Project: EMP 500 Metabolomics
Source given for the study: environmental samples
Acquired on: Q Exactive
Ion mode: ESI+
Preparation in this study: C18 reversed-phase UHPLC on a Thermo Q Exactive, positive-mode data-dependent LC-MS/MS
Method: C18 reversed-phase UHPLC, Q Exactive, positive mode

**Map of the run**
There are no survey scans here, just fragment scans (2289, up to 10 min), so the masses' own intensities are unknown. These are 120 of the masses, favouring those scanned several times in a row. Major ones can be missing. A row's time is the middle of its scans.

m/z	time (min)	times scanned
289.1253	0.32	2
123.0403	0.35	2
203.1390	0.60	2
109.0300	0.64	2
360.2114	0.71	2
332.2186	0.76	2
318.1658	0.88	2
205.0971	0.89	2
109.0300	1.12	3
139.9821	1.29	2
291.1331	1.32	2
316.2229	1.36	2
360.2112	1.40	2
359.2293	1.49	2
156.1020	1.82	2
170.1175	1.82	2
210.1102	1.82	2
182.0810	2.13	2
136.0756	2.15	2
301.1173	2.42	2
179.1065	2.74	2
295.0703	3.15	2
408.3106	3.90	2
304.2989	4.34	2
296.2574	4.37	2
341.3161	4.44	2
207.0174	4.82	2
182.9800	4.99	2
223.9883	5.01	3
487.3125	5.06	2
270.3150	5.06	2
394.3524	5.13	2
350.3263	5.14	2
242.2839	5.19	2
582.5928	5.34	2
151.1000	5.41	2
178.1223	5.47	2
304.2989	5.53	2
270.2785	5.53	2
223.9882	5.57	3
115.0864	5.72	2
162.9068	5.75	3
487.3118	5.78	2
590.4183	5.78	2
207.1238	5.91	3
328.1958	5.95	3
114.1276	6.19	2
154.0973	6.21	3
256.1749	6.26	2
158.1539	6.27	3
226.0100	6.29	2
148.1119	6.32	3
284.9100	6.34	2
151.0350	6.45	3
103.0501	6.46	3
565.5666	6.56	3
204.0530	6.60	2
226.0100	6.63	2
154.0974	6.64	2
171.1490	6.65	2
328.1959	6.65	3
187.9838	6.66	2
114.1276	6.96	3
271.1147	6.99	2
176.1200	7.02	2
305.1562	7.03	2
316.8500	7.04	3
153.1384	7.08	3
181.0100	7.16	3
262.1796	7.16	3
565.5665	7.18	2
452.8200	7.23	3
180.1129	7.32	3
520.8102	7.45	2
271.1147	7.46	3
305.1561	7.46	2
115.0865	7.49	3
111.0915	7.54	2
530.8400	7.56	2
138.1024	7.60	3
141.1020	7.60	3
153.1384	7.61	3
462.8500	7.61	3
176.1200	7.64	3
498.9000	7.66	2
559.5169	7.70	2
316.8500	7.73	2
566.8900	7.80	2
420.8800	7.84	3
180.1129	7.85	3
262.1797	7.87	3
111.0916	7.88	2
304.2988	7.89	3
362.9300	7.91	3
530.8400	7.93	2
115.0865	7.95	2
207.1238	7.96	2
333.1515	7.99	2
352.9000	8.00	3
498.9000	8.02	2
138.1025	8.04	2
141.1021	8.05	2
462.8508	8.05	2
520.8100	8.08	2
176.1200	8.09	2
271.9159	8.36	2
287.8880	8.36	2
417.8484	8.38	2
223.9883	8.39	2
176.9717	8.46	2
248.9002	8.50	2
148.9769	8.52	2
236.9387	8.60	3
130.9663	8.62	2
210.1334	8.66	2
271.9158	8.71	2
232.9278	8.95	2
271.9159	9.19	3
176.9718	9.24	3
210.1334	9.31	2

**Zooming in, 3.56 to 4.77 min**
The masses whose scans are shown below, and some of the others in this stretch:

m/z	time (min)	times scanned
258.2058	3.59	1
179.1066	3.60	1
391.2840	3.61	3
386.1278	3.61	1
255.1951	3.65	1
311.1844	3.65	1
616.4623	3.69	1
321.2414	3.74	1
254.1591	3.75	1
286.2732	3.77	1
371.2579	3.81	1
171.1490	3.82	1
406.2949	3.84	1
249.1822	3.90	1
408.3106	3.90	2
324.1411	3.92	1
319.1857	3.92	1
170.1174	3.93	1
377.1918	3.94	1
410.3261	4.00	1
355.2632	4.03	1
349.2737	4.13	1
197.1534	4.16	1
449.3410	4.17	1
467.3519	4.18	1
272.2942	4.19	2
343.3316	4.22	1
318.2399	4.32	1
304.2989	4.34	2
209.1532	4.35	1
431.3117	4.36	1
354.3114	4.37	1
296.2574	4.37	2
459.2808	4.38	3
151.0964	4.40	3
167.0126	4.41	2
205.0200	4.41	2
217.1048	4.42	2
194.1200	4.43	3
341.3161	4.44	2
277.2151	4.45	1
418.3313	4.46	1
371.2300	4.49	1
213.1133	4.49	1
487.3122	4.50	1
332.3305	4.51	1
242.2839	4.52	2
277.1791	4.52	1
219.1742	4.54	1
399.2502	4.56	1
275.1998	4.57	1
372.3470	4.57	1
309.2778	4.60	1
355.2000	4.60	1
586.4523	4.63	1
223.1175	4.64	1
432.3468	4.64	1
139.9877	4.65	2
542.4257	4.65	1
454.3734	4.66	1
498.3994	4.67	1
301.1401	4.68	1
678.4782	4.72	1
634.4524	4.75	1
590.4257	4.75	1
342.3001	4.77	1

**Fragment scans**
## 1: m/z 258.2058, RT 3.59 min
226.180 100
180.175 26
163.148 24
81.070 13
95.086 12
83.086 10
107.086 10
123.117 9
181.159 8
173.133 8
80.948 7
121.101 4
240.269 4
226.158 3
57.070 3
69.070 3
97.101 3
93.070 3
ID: Ion C14H28NO3+, likely [M+H]+ of C14H27NO3; structure open. Confidence 0.97. Likely class: Fatty Acyls.
Possible structures for C14H27NO3 [M+H]+ (probability): COC(=O)CCCCCCCCCCCC(N)=O (in silico): 9%; 14-amino-14-oxotetradecanoic acid, NC(=O)CCCCCCCCCCCCC(=O)O (in silico): 3%; not listed: 88%
Annotated peaks: 81.070: C6H9+; 83.086: C6H11+; 95.086: C7H11+; 107.086: C8H11+; 121.101: C9H13+; 123.117: C9H15+; 163.148: C12H19+; 173.133: C13H17+; 180.175: C12H22N+; 181.159: C12H21O+; 226.180: C13H24NO2+

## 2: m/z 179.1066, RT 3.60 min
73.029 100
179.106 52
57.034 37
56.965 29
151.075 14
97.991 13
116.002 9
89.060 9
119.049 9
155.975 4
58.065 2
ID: The ion is C11H15O2+. May be an in-source fragment. Confidence 0.99.
Annotated peaks: 57.034: C3H5O+; 73.029: C3H5O2+; 119.049: C8H7O+; 151.075: C9H11O2+; 179.106: C11H15O2+ (precursor)

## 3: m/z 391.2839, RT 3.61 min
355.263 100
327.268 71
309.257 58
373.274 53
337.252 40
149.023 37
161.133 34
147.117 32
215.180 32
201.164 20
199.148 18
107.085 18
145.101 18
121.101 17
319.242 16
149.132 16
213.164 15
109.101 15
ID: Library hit: 12-Ketolithocholic acid; C24H38O4; [M+H]+; CC(CCC(=O)O)C1CCC2C3CCC4CC(O)CCC4(C)C3CC(=O)C12C. Belongs to Lipids and lipid-like molecules > Steroids and steroid derivatives.
Annotated peaks: 107.085: C8H11+; 109.101: C8H13+; 121.101: C9H13+; 145.101: C11H13+; 147.117: C11H15+; 149.132: C11H17+; 161.133: C12H17+; 199.148: C15H19+; 201.164: C15H21+; 213.164: C16H21+; 215.180: C16H23+; 309.257: C23H33+; 319.242: C24H31+; 327.268: C23H35O+; 337.252: C24H33O+; 355.263: C24H35O2+; 373.274: C24H37O3+

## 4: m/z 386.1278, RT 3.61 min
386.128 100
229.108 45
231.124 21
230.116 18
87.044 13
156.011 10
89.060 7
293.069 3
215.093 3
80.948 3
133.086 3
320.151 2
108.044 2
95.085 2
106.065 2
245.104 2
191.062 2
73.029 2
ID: Ion C18H20N5O3S+, likely [M+H]+ of C18H19N5O3S; structure open. Confidence 0.96. Likely class: Benzene and substituted derivatives.
Annotated peaks: 87.044: C4H7O2+; 95.085: C7H11+; 106.065: C7H8N+; 108.044: C6H6NO+; 156.011: C6H6NO2S+; 215.093: C11H11N4O+; 229.108: C12H13N4O+; 230.116: C12H14N4O+•; 231.124: C12H15N4O+; 245.104: C12H13N4O2+; 293.069: C12H13N4O3S+; 320.151: C18H18N5O+; 386.128: C18H20N5O3S+ (precursor)

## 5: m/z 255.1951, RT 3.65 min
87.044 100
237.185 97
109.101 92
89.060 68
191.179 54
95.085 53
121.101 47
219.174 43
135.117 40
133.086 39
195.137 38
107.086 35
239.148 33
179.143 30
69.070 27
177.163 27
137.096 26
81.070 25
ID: The ion is C15H27O3+. Confidence 1.00.
Annotated peaks: 69.070: C5H9+; 81.070: C6H9+; 87.044: C4H7O2+; 95.085: C7H11+; 107.086: C8H11+; 109.101: C8H13+; 121.101: C9H13+; 135.117: C10H15+; 137.096: C9H13O+; 177.163: C13H21+; 179.143: C12H19O+; 191.179: C14H23+; 195.137: C12H19O2+; 219.174: C15H23O+; 237.185: C15H25O2+

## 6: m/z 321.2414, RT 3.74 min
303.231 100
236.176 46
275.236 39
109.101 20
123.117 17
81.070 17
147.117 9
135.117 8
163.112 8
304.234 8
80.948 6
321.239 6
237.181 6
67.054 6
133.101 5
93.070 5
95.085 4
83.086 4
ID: Ion C20H33O3+, likely [M+H]+ of C20H32O3; structure open. Confidence 0.94.
Possible structures for C20H32O3 [M+H]+ (probability): 6-Oxocativic acid, CC1=CC(=O)C2C(C)(C)CCCC2(C)C1CCC(C)CC(=O)O: 18%; CC1(C(=O)O)CCCC2(C)C3CCC4CC3(CCC12)CC4CO: 14%; CC1=C(CCC(C)CC(=O)O)C2(C)CCCC(C)(C)C2CC1=O: 8%; CC1(O)CC23CCC4C(C)(C(=O)O)CCCC4(C)C2CCC1C3: 8%; 12,15-Epoxy-13,14-dimethyloctadeca-12,14,16-trienoic acid, CC=Cc1oc(CCCCCCCCCCC(=O)O)c(C)c1C: 6%; not listed: 46%
Annotated peaks: 67.054: C5H7+; 81.070: C6H9+; 83.086: C6H11+; 93.070: C7H9+; 95.085: C7H11+; 109.101: C8H13+; 123.117: C9H15+; 133.101: C10H13+; 135.117: C10H15+; 147.117: C11H15+; 163.112: C11H15O+; 275.236: C19H31O+; 303.231: C20H31O2+; 321.239: C20H33O3+ (precursor)

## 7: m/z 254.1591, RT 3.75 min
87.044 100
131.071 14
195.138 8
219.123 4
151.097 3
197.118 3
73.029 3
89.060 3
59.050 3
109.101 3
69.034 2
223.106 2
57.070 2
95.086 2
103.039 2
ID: Ion C10H24NO6+, likely [M+NH4]+ of C10H20O6; structure open. Confidence 0.96.
Possible structures for C10H20O6 [M+NH4]+ (probability): O=CCOCCOCCOCCOCCO: 7%; 2-[2-[2-(2-hydroxyethoxy)ethoxy]ethoxy]ethyl acetate, CC(=O)OCCOCCOCCOCCO (in silico): 3%; not listed: 90%
Annotated peaks: 87.044: C4H7O2+; 131.071: C6H11O3+

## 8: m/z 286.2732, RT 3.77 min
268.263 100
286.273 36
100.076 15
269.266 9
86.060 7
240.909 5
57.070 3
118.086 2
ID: Ion C17H36NO2+, likely [M+H]+ of C17H35NO2; structure open. Confidence 0.89.
Annotated peaks: 86.060: C4H8NO+; 100.076: C5H10NO+; 268.263: C17H34NO+; 286.273: C17H36NO2+ (precursor)

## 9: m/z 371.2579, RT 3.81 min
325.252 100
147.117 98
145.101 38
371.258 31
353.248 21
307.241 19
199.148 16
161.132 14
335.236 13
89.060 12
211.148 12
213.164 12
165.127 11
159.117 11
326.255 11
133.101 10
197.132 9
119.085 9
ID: The ion is C24H35O3+. Confidence 1.00. Likely class: Steroids and steroid derivatives.
Annotated peaks: 119.085: C9H11+; 133.101: C10H13+; 145.101: C11H13+; 147.117: C11H15+; 159.117: C12H15+; 161.132: C12H17+; 165.127: C11H17O+; 197.132: C15H17+; 199.148: C15H19+; 211.148: C16H19+; 213.164: C16H21+; 307.241: C23H31+; 325.252: C23H33O+; 335.236: C24H31O+; 353.248: C24H33O2+; 371.258: C24H35O3+ (precursor)

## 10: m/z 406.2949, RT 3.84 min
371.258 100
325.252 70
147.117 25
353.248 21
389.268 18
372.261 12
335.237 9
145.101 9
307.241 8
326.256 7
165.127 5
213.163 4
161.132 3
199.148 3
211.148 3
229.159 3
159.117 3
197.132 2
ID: The ion is C24H40NO4+. Confidence 1.00. Likely class: Steroids and steroid derivatives.
Annotated peaks: 145.101: C11H13+; 147.117: C11H15+; 165.127: C11H17O+; 307.241: C23H31+; 325.252: C23H33O+; 335.237: C24H31O+; 353.248: C24H33O2+; 371.258: C24H35O3+; 389.268: C24H37O4+

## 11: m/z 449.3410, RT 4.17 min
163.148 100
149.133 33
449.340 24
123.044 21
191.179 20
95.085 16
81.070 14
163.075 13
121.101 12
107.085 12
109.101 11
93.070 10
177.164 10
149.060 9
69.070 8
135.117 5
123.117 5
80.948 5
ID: Ion formula probably C31H45O2+. Confidence 0.89. Likely class: Prenol lipids.
Annotated peaks: 69.070: C5H9+; 81.070: C6H9+; 93.070: C7H9+; 95.085: C7H11+; 107.085: C8H11+; 109.101: C8H13+; 121.101: C9H13+; 123.044: C7H7O2+; 123.117: C9H15+; 135.117: C10H15+; 149.060: C9H9O2+; 149.133: C11H17+; 163.075: C10H11O2+; 163.148: C12H19+; 177.164: C13H21+; 191.179: C14H23+; 449.340: C31H45O2+ (precursor)

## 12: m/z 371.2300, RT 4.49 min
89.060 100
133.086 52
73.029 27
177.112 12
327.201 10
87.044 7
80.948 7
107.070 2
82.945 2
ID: [M+H]+ of C16H34O9; probably Octaethylene glycol, OCCOCCOCCOCCOCCOCCOCCOCCO or a near isomer. Confidence 0.77.
Possible structures for C16H34O9 [M+H]+ (probability): Octaethylene glycol, OCCOCCOCCOCCOCCOCCOCCOCCO: 46%; not listed: 54%
Annotated peaks: 73.029: C3H5O2+; 87.044: C4H7O2+; 89.060: C4H9O2+; 133.086: C6H13O3+; 177.112: C8H17O4+; 327.201: C14H31O8+

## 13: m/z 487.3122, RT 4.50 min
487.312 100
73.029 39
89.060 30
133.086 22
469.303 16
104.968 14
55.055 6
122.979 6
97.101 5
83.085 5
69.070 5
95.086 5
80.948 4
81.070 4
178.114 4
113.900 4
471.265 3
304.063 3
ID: Neutral losses: H2O to 469.303. Small ions: 133.086 C6H13O3+, 97.101 C7H13+, 95.086 C7H11+, 89.060 C4H9O2+, 83.085 C6H11+, 81.070 C6H9+, 73.029 C3H5O2+, 69.070 C5H9+, 55.055 C4H7+. Formula candidates: C23H43N4O7+, score 0.24. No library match.

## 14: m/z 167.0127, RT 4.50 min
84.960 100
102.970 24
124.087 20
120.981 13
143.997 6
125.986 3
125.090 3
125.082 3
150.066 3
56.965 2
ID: Likely calcium adduct ion: CaC5H7N2O2+. Confidence 0.89.

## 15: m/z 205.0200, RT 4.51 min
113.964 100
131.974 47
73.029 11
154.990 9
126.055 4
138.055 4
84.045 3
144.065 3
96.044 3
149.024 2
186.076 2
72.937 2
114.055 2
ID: Reads as inorganic or metal-containing ion. Confidence 0.80.

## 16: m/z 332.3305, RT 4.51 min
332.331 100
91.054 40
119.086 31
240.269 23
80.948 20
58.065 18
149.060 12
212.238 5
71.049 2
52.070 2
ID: Ion formula probably C23H42N+. Confidence 0.79.
Possible structures for C23H42N [M]+ (probability): dodecyl-[(4-ethylphenyl)methyl]-dimethylazanium, CCCCCCCCCCCC[N+](C)(C)Cc1ccc(CC)cc1: 27%; Benzyl-dimethyl-tetradecylammonium, CCCCCCCCCCCCCC[N+](C)(C)Cc1ccccc1: 8%; dodecyl-dimethyl-(1-phenylpropan-2-yl)azanium, CCCCCCCCCCCC[N+](C)(C)C(C)Cc1ccccc1: 6%; not listed: 59%
Annotated peaks: 58.065: C3H8N+; 91.054: C7H7+; 119.086: C9H11+; 212.238: C14H30N+; 240.269: C16H34N+; 332.331: C23H42N+ (precursor)

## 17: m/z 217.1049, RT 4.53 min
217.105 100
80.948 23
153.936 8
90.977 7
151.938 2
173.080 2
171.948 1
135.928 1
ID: Reads as inorganic or metal-containing ion. Confidence 0.80.

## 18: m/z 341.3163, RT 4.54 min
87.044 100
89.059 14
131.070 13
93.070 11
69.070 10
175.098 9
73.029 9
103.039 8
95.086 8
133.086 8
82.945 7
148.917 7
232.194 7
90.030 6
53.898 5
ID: Ion formula probably C20H41N2O2+. Another ion of the same compound would help confirm this. Confidence 0.55.
Annotated peaks: 69.070: C5H9+; 73.029: C3H5O2+; 87.044: C4H7O2+; 93.070: C7H9+; 95.086: C7H11+

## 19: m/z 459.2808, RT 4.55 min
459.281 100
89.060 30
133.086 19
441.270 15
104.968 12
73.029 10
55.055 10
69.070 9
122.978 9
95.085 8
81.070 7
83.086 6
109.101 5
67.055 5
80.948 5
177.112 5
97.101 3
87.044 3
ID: Tentatively decaethylene glycol, OCCOCCOCCOCCOCCOCCOCCOCCOCCOCCO or a related isomer (C20H42O11, [M+H]+). This scan alone may not settle the call. Confidence 0.64.
Possible structures for C20H42O11 [M+H]+ (probability): decaethylene glycol, OCCOCCOCCOCCOCCOCCOCCOCCOCCOCCO: 37%; not listed: 63%
Annotated peaks: 55.055: C4H7+; 67.055: C5H7+; 69.070: C5H9+; 73.029: C3H5O2+; 81.070: C6H9+; 83.086: C6H11+; 87.044: C4H7O2+; 89.060: C4H9O2+; 95.085: C7H11+; 97.101: C7H13+; 109.101: C8H13+; 133.086: C6H13O3+; 177.112: C8H17O4+; 441.270: C20H41O10+; 459.281: C20H43O11+ (precursor)

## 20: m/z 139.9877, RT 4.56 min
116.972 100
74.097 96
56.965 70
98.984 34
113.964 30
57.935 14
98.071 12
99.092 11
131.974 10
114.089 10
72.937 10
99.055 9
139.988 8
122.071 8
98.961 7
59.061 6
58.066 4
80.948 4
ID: Reads as inorganic or metal-containing ion. Confidence 0.80.

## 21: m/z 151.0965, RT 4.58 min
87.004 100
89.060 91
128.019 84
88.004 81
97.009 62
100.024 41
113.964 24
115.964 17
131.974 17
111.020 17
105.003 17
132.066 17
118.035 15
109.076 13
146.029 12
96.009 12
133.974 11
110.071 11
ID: The ion is C6H15O4+. Much of the strong signal is not assigned to this ion.

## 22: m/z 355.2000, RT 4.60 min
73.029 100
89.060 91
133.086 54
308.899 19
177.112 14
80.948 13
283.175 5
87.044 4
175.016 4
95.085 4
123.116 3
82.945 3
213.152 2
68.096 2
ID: Small ions: 133.086 C6H13O3+, 89.060 C4H9O2+, 73.029 C3H5O2+. Formula candidates: C17H33NaO4P+, score 0.13. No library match.

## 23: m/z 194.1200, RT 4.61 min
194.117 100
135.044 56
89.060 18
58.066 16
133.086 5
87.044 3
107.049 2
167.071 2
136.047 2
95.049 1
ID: Ion C11H16NO2+, likely [M+H]+ of C11H15NO2; structure open. Confidence 0.83.
Possible structures for C11H15NO2 [M+H]+ (probability): Butyl 4-aminobenzoate, CCCCOC(=O)c1ccc(N)cc1: 20%; pentyl pyridine-4-carboxylate, CCCCCOC(=O)c1ccncc1: 4%; not listed: 76%
Annotated peaks: 58.066: C3H8N+; 87.044: C4H7O2+; 107.049: C7H7O+; 135.044: C8H7O2+; 194.117: C11H16NO2+ (precursor)

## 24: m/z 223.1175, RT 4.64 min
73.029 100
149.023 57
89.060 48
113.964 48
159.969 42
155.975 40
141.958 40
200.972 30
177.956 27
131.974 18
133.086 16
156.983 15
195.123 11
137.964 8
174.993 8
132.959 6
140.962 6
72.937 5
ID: [M+H]+ of C9H18O6; best candidate, uncertain: 2-[2-[2-(2-hydroxyethoxy)ethoxy]ethoxy]ethyl formate, O=COCCOCCOCCOCCO. Much of the strong signal is not assigned to this ion.

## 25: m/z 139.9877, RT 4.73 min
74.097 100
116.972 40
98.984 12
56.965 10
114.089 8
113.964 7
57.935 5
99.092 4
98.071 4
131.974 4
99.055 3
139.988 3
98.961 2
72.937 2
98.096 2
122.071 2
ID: Reads as inorganic or metal-containing ion. Confidence 0.80.

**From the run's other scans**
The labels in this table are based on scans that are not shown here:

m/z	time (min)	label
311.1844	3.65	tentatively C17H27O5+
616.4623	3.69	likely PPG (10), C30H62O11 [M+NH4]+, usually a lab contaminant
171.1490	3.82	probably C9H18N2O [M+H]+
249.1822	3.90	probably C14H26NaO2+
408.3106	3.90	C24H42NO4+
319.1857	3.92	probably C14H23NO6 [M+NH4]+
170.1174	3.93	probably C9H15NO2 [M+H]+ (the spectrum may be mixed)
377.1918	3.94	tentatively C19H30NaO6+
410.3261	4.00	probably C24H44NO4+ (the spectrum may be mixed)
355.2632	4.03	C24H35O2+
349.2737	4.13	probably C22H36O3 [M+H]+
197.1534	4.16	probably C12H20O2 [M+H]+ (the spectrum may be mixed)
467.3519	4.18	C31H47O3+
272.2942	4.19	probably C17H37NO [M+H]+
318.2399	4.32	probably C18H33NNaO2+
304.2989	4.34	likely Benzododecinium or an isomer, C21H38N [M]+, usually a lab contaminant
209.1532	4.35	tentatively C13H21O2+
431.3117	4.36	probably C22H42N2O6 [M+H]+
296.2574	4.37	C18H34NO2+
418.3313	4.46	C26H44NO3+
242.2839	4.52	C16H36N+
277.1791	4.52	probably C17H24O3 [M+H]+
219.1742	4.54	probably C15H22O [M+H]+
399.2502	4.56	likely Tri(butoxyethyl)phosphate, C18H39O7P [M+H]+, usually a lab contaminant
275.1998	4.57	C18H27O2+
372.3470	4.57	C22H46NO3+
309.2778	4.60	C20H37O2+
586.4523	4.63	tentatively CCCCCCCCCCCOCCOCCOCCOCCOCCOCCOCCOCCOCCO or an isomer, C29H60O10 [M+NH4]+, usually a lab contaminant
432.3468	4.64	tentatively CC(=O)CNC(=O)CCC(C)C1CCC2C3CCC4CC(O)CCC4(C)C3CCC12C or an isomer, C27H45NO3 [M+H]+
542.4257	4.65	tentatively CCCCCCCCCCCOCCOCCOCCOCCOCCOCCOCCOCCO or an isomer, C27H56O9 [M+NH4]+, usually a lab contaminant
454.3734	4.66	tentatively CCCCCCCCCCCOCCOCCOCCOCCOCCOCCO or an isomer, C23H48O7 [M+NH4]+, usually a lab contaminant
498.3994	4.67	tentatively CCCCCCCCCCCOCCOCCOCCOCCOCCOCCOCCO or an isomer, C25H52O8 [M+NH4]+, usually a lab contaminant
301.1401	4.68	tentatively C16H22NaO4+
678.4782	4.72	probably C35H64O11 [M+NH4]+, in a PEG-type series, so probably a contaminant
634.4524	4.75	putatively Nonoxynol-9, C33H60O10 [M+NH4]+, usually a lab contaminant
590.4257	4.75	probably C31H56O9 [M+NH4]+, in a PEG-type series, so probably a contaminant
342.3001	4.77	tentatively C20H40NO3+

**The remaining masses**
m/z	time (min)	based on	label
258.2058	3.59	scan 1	probably C14H27NO3 [M+H]+
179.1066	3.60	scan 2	C11H15O2+
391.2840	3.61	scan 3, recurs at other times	putatively 12-Ketolithocholic acid, C24H38O4 [M+H]+ (perhaps background, or a peak's tail)
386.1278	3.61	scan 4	probably C18H19N5O3S [M+H]+
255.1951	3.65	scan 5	C15H27O3+
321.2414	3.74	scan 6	probably C20H32O3 [M+H]+
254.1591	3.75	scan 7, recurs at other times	probably C10H20O6 [M+NH4]+ (perhaps background, or a peak's tail)
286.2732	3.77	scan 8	probably C17H35NO2 [M+H]+
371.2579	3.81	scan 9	C24H35O3+
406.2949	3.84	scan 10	C24H40NO4+
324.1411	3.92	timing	probably [M+Na]+ of the molecule that gives 319.1857 (C14H23NO6)
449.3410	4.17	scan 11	tentatively C31H45O2+
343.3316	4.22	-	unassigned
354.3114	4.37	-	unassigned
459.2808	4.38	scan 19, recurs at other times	tentatively decaethylene glycol or an isomer, C20H42O11 [M+H]+, usually a lab contaminant (perhaps background, or a peak's tail)
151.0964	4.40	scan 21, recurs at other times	probably C6H15O4+ (the spectrum may be mixed) (perhaps background, or a peak's tail)
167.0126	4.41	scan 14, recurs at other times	probably a calcium adduct ion (perhaps background, or a peak's tail)
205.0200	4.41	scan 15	probably an inorganic or metal-containing ion
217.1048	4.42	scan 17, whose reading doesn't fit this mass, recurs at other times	unassigned (perhaps background, or a peak's tail)
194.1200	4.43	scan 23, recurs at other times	probably C11H15NO2 [M+H]+ (perhaps background, or a peak's tail)
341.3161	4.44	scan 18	tentatively C20H41N2O2+
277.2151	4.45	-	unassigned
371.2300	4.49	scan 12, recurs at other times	likely Octaethylene glycol or an isomer, C16H34O9 [M+H]+, usually a lab contaminant (perhaps background, or a peak's tail)
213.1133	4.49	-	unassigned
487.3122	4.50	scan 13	unassigned
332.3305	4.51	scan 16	tentatively C23H42N+
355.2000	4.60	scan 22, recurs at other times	unassigned (perhaps background, or a peak's tail)
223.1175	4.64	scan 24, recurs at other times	tentatively 2-[2-[2-(2-hydroxyethoxy)ethoxy]ethoxy]ethyl formate, C9H18O6 [M+H]+ (the spectrum may be mixed), usually a lab contaminant (perhaps background, or a peak's tail)
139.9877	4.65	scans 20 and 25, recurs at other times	probably an inorganic or metal-containing ion (perhaps background, or a peak's tail)

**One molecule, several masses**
- At 3.92 min, 2 masses probably come from one molecule, C14H23NO6: 319.1857 [M+NH4]+ and 324.1411 [M+Na]+.